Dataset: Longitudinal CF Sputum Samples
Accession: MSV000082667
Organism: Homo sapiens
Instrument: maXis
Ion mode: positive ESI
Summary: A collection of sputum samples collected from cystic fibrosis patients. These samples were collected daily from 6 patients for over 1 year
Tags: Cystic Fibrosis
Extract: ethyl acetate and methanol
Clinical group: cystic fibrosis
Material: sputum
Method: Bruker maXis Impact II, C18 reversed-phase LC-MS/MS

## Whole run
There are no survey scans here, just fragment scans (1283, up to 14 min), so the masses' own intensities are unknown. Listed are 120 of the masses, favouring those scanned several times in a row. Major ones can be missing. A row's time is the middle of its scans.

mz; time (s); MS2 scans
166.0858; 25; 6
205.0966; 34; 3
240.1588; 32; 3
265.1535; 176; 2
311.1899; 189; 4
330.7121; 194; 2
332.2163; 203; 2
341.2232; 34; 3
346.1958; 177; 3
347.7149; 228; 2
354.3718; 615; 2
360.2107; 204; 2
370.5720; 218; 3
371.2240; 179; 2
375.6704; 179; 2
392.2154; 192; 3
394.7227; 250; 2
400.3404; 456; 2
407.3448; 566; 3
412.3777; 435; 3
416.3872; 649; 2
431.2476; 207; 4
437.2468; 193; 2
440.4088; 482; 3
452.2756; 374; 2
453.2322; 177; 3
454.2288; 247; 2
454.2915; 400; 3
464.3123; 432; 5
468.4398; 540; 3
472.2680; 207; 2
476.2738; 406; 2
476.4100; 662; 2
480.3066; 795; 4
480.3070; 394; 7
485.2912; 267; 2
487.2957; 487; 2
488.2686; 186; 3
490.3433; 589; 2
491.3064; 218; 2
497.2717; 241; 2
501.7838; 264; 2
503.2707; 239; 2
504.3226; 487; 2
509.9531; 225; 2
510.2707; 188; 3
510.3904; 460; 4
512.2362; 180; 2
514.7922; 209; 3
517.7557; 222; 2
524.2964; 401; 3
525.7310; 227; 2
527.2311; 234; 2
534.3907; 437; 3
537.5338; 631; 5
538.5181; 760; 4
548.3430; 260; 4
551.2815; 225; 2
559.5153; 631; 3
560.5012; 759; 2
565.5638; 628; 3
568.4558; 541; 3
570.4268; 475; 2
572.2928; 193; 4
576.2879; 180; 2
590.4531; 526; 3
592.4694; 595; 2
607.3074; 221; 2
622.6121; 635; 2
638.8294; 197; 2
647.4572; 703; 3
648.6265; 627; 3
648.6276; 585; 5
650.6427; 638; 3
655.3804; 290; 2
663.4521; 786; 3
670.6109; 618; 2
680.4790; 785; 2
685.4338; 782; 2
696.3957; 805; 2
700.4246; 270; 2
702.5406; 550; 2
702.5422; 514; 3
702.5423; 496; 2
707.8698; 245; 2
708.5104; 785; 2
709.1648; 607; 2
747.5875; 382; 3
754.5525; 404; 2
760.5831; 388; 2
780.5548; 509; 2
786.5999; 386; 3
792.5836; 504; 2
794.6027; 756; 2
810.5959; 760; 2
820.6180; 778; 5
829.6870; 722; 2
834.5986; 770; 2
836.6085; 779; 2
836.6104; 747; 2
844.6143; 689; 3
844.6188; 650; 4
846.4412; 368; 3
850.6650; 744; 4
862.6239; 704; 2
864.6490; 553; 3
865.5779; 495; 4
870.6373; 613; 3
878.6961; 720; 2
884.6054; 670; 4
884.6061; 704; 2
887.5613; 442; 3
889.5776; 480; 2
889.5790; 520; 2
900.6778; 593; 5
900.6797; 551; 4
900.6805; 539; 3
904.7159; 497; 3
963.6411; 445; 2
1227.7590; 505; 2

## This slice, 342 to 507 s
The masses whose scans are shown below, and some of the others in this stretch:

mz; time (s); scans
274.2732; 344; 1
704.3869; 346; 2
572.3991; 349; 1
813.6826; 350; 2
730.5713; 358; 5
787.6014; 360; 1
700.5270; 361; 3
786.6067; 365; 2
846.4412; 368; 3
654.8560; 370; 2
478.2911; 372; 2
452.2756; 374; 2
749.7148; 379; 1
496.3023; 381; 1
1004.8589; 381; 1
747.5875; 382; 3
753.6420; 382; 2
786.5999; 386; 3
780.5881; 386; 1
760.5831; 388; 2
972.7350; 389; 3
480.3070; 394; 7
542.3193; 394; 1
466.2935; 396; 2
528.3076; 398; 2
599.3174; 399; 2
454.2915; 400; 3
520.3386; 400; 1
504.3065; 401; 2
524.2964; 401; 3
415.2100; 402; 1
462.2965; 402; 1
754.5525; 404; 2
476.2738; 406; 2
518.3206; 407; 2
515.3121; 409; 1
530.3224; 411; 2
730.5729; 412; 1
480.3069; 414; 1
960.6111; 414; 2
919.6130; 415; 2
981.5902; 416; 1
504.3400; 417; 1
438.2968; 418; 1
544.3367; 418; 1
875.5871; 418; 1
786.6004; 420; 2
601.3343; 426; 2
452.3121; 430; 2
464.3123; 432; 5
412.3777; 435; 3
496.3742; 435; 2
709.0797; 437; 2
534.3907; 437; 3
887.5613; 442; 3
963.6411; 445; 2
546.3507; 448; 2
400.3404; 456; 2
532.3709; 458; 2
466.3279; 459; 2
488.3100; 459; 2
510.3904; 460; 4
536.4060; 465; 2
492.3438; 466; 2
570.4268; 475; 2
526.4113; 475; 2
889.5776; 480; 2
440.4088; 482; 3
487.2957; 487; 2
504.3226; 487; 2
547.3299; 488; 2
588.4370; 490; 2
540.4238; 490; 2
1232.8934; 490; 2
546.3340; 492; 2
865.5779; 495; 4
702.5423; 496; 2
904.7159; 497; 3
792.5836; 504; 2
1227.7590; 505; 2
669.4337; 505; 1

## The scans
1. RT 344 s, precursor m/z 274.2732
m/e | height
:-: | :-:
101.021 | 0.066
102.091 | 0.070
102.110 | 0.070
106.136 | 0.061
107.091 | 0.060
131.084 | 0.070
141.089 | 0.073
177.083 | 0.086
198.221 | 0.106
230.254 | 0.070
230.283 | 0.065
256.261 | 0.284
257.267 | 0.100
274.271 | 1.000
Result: Mass differences fit CO2 to 230.283. Low-mass fragments fit 102.091 C5H12NO+.

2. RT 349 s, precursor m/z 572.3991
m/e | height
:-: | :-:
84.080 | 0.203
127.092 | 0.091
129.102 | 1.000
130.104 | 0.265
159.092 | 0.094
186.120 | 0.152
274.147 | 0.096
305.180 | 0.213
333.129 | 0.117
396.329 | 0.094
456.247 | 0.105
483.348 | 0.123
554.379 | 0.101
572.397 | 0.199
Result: Ion formula probably C28H54N5O7+. A better scan would help confirm this.
Peak assignments:
572.397: C28H54N5O7+ (precursor)
305.180: C12H25N4O5+
159.092: C10H11N2+
129.102: C6H13N2O+

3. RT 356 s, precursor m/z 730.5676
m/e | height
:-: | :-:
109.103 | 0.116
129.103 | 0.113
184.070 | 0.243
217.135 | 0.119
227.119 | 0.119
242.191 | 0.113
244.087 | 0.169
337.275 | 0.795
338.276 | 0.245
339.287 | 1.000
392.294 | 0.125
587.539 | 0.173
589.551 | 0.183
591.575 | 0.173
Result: Mass differences fit C2H8NO4P to 589.551.

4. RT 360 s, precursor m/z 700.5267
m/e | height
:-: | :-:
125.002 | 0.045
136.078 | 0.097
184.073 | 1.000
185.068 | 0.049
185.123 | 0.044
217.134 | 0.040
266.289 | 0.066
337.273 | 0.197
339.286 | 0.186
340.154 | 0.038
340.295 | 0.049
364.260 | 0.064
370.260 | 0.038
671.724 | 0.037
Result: Ion formula probably C39H75NO7P+.
Peak assignments:
364.260: C18H39NO4P+
337.273: C21H37O3+

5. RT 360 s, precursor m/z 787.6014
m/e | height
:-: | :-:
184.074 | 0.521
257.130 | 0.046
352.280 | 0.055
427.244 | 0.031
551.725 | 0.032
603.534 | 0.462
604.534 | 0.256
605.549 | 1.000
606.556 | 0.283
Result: Ion formula C44H85NO8P+; adduct and structure open. The selected precursor is its M+1 isotope peak.

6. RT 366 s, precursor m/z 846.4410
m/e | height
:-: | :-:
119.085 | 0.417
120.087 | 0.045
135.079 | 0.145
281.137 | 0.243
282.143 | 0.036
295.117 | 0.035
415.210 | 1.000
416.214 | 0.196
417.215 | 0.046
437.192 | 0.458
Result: [2M+NH4]+ of C24H30O6; a weak lead is Austinoneol, C=C1C2(C)CC3=C(C)C4(C=CC(=O)OC4(C)C)CCC3(C)C1(C(=O)OC)C(=O)C2O or something close to it. Another ion of the same compound would help confirm this.
Peak assignments:
415.210: C24H31O6+
281.137: C15H21O5+
135.079: C9H11O+
119.085: C9H11+

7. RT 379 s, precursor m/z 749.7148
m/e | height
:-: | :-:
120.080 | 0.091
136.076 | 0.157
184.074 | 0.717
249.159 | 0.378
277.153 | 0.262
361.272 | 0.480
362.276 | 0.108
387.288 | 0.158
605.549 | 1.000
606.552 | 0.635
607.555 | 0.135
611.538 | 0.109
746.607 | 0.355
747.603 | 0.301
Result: Low-mass fragments fit 136.076 C8H10NO+, 120.080 C8H10N+. Possible markers: 136.076 (tyrosine immonium).

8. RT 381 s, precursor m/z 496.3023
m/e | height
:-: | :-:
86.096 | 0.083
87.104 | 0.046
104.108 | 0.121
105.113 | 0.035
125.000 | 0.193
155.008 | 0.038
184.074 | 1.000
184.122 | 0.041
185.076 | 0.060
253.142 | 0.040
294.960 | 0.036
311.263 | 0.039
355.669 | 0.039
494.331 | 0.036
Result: A weak lead: PC 15:0, C23H46NO8P, [M+H]+.
Peak assignments:
125.000: C2H6O4P+
104.108: C5H14NO+
86.096: C5H12N+

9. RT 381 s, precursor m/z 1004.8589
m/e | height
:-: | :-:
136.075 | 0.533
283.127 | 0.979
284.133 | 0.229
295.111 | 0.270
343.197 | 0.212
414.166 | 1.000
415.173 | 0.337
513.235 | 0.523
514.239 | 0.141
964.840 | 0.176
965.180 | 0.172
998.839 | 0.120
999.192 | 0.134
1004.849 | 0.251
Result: Ion formula probably C65H114NO6+. A better scan would help confirm this.

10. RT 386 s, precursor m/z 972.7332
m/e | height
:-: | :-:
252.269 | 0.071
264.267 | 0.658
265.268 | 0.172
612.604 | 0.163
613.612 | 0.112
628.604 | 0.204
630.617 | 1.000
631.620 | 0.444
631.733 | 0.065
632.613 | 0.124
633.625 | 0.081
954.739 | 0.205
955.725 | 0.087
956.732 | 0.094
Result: Probably Hex2Cer 42:2;O2, C54H101NO13, as [M+H]+.

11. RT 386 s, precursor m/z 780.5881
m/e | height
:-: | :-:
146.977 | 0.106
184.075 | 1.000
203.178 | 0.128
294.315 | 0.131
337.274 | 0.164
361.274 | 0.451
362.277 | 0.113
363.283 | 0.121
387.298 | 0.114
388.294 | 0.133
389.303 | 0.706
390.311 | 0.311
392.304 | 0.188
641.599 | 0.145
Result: Ion formula probably C45H83NO7P+.
Peak assignments:
389.303: C25H41O3+
337.274: C21H37O3+
294.315: C20H40N+
203.178: C15H23+

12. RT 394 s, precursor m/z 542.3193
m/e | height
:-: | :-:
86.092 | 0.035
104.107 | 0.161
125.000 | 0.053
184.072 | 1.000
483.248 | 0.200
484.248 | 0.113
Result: Ion formula probably C26H50NNaO7P+.
Peak assignments:
483.248: C23H41NaO7P+
104.107: C5H14NO+

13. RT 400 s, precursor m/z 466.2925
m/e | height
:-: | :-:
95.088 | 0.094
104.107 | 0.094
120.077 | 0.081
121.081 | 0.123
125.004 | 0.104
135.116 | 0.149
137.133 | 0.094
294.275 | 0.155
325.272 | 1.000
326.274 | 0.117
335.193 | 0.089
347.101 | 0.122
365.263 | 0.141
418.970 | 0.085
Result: Ion formula probably C22H45NO7P+.
Peak assignments:
325.272: C20H37O3+
135.116: C10H15+
104.107: C5H14NO+

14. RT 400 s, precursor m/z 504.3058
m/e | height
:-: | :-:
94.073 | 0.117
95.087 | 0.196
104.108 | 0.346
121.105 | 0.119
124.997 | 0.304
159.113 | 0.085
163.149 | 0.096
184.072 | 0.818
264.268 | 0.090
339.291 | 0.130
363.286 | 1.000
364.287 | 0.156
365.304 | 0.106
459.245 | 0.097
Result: Ion formula C25H47NO7P+; adduct and structure open. A better scan would help confirm this.

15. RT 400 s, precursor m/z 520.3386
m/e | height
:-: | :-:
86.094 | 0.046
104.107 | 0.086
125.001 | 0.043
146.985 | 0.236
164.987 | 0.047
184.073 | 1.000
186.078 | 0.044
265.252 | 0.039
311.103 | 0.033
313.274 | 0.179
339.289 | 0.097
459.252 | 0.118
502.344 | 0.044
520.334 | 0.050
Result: A weak lead: LPC 18:2, C26H50NO7P, [M+H]+.
Peak assignments:
520.334: C26H51NO7P+ (precursor)
339.289: C21H39O3+
313.274: C19H37O3+
104.107: C5H14NO+

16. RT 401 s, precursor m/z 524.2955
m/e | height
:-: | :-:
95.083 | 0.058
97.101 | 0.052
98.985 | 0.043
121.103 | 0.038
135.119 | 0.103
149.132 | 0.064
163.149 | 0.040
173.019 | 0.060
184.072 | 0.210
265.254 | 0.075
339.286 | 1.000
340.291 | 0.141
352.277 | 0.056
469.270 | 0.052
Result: Ion formula C24H47NO9P+; adduct and structure open. A better scan would help confirm this.

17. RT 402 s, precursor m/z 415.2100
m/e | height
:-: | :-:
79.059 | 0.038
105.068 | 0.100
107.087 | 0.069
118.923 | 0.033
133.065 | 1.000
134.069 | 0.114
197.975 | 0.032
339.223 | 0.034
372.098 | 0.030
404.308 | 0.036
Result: Ion formula probably C24H31O6+.
Peak assignments:
133.065: C9H9O+

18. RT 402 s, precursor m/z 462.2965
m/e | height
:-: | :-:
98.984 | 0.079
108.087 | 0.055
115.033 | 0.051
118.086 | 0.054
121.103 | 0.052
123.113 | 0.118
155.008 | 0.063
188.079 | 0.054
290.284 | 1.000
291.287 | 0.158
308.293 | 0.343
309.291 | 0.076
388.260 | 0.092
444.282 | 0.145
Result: A weak lead: LPE O-18:3, C23H44NO6P, [M+H]+. A better scan would help confirm this.
Peak assignments:
388.260: C20H39NO4P+
290.284: C20H36N+
118.086: C5H12NO2+
98.984: H4O4P+

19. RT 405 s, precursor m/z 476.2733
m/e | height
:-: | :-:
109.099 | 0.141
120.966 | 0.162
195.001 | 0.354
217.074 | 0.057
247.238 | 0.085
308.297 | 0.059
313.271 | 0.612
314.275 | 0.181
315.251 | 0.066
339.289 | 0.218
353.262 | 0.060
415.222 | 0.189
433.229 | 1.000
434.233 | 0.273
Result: Ion formula C21H44NNaO7P+; adduct and structure open. A better scan would help confirm this.

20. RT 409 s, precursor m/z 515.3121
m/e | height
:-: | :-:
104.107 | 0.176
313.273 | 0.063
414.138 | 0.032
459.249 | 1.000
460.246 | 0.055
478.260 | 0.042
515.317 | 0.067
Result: Ion formula probably C32H44NaO4+.
Peak assignments:
515.317: C32H44NaO4+ (precursor)
459.249: C28H36NaO4+
313.273: C19H37O3+

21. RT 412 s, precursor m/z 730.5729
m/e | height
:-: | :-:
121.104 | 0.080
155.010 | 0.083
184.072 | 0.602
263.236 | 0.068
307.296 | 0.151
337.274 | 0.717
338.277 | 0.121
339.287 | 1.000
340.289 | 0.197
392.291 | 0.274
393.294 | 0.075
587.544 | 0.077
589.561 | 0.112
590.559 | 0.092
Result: Ion formula C41H81NO7P+; adduct and structure open. Likely class: Glycerophospholipids.
Peak assignments:
392.291: C20H43NO4P+
337.274: C21H37O3+
263.236: C18H31O+
155.010: C3H8O5P+

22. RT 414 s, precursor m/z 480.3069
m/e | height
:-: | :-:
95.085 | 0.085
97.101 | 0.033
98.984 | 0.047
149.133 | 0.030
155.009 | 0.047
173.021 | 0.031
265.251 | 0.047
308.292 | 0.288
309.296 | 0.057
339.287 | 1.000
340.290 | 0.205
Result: lysophosphatidylethanolamine; LPE 18:1; C23H46NO7P; [M+H]+. The chain is known only by its carbons and double bonds.
Peak assignments:
265.251: C18H33O+
155.009: C3H8O5P+
98.984: H4O4P+
95.085: C7H11+

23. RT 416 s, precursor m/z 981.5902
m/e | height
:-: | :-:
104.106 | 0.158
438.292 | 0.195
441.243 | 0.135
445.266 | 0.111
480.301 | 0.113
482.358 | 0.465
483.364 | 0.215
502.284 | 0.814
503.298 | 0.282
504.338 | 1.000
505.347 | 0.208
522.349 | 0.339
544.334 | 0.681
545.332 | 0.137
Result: Elutes with scan 22, and the two masses fit one molecule, C23H46NO7P, as [M+H]+ there and [2M+Na]+ here. That would make the ion C46H92N2NaO14P2+.
Peak assignments:
104.106: C5H14NO+

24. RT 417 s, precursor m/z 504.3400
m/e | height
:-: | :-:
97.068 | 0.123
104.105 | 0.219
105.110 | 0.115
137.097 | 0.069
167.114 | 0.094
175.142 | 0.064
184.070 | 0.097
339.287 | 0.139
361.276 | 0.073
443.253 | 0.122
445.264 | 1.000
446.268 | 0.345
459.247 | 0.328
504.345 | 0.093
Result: Ion formula C24H52NNaO6P+; adduct and structure open. A better scan would help confirm this. Much of the strong signal is not assigned to this ion.

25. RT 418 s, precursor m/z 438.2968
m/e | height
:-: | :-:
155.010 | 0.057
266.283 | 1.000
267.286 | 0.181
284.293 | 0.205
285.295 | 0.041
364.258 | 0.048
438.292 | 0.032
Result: [M+H]+ of LPE O-16:1, C21H44NO6P; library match, given at the level the spectrum supports. The chain is known only by its carbons and double bonds.
Peak assignments:
438.292: C21H45NO6P+ (precursor)
266.283: C18H36N+
155.010: C3H8O5P+

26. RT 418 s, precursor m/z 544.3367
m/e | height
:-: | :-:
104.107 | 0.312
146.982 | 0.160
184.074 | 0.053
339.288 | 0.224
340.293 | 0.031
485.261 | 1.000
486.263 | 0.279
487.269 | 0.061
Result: Ion formula C26H52NNaO7P+; adduct and structure open.

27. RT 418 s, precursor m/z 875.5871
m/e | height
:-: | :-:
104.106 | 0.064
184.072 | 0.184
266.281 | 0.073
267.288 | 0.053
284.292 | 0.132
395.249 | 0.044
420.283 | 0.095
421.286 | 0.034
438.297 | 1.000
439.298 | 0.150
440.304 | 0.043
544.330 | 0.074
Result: Appears at about the same time as scan 25, and the two masses fit one molecule, C21H44NO6P, as [M+H]+ there and [2M+H]+ here. The ion is then C42H89N2O12P2+.
Peak assignments:
438.297: C21H45NO6P+

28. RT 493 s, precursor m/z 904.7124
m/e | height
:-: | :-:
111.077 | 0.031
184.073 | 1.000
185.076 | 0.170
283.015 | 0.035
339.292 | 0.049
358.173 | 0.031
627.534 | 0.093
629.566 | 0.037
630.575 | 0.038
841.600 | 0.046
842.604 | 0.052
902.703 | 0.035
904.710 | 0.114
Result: C54H99NO7P+; most likely C54H98NO7P as [M+H]+. No structure assigned.
Peak assignments:
627.534: C41H71O4+

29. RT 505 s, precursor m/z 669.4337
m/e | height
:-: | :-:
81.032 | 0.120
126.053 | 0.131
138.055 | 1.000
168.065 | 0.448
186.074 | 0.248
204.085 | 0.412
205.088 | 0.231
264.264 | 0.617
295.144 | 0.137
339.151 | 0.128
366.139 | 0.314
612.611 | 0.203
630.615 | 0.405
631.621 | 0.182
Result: Low-mass fragments fit 168.065 C8H10NO3+, 138.055 C7H8NO2+.

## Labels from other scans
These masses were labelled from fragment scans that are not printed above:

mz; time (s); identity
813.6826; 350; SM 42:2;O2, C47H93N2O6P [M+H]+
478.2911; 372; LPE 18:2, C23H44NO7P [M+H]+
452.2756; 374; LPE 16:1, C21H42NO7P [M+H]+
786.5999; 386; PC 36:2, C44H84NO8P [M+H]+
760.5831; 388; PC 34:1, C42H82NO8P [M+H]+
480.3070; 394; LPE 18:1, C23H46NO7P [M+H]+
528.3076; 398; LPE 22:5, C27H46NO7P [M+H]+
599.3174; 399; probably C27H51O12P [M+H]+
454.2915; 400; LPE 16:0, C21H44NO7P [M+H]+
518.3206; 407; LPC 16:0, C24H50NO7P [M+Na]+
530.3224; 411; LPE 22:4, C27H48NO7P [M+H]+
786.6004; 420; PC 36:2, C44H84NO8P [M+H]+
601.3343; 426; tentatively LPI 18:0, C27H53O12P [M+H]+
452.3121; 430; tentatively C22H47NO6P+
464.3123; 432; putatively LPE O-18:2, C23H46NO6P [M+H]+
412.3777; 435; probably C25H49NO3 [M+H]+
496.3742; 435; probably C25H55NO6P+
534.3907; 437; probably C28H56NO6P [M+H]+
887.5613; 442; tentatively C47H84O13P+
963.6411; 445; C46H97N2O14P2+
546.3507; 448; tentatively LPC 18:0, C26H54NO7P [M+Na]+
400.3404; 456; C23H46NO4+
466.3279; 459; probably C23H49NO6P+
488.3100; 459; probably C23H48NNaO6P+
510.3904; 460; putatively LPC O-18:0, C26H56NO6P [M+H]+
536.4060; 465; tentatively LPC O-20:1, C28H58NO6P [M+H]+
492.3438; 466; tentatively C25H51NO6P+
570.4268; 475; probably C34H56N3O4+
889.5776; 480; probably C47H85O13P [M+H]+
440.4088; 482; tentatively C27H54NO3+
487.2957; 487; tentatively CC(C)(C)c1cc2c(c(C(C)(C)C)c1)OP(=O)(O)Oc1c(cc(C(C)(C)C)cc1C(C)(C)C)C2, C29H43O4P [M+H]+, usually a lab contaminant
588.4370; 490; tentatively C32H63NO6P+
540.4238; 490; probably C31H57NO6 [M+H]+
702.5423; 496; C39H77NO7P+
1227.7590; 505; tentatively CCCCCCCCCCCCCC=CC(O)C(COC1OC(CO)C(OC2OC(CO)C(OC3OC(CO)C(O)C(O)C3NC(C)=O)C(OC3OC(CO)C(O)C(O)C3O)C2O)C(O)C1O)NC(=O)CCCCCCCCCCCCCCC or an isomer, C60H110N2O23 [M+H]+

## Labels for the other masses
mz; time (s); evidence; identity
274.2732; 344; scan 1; unknown
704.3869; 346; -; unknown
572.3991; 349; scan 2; tentatively C28H54N5O7+
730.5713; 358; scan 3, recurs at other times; unknown (perhaps background, or a peak's tail)
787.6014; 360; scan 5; perhaps an isotope peak of C44H85NO8P+
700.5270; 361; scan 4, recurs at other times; tentatively C39H75NO7P+ (perhaps background, or a peak's tail)
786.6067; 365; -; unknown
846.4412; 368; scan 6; tentatively Austinoneol or an isomer, C24H30O6 [2M+NH4]+
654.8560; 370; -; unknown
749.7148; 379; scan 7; unknown
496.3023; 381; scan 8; tentatively PC 15:0, C23H46NO8P [M+H]+
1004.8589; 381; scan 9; tentatively C65H114NO6+
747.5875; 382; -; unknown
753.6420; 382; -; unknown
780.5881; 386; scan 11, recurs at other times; tentatively C45H83NO7P+ (perhaps background, or a peak's tail)
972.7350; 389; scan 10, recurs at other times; likely Hex2Cer 42:2;O2, C54H101NO13 [M+H]+ (perhaps background, or a peak's tail)
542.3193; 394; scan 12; tentatively C26H50NNaO7P+
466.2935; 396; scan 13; tentatively C22H45NO7P+
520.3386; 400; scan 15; tentatively LPC 18:2, C26H50NO7P [M+H]+
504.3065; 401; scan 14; probably C25H47NO7P+
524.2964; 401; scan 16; probably C24H47NO9P+
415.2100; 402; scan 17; tentatively C24H31O6+
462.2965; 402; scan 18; tentatively LPE O-18:3, C23H44NO6P [M+H]+
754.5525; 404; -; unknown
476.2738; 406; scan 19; probably C21H44NNaO7P+
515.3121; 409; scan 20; tentatively C32H44NaO4+
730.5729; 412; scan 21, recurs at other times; C41H81NO7P+ (perhaps background, or a peak's tail)
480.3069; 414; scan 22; LPE 18:1, C23H46NO7P [M+H]+
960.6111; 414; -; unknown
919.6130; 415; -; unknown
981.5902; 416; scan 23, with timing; probably [2M+Na]+ of the molecule that gives 480.3069 (LPE 18:1)
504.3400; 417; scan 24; probably C24H52NNaO6P+ (the spectrum may be mixed)
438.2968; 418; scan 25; putatively LPE O-16:1, C21H44NO6P [M+H]+
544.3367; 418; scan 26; probably C26H52NNaO7P+
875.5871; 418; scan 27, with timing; probably [2M+H]+ of the molecule that gives 438.2968 (putatively LPE O-16:1)
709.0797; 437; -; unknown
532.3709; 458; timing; probably [M+Na]+ of the molecule that gives 510.3904 (putatively LPC O-18:0)
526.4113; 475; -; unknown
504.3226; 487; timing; probably [M+NH4]+ of the molecule that gives 487.2957 (C29H43O4P), usually a lab contaminant
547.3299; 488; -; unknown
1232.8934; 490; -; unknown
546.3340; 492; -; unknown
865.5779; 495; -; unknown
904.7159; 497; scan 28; probably C54H98NO7P [M+H]+
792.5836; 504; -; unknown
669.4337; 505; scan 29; unknown

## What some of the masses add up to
- At 414 s, 2 masses probably come from one molecule, LPE 18:1 (C23H46NO7P): 480.3069 [M+H]+ and 981.5902 [2M+Na]+.
- At 418 s, 2 masses probably come from one molecule, putatively LPE O-16:1 (C21H44NO6P): 438.2968 [M+H]+ and 875.5871 [2M+H]+.
- At 460 s, 2 masses probably come from one molecule, putatively LPC O-18:0 (C26H56NO6P): 510.3904 [M+H]+ and 532.3709 [M+Na]+.
- At 487 s, 2 masses probably come from one molecule, tentatively CC(C)(C)c1cc2c(c(C(C)(C)C)c1)OP(=O)(O)Oc1c(cc(C(C)(C)C)cc1C(C)(C)C)C2 (C29H43O4P), usually a lab contaminant: 487.2957 [M+H]+ and 504.3226 [M+NH4]+.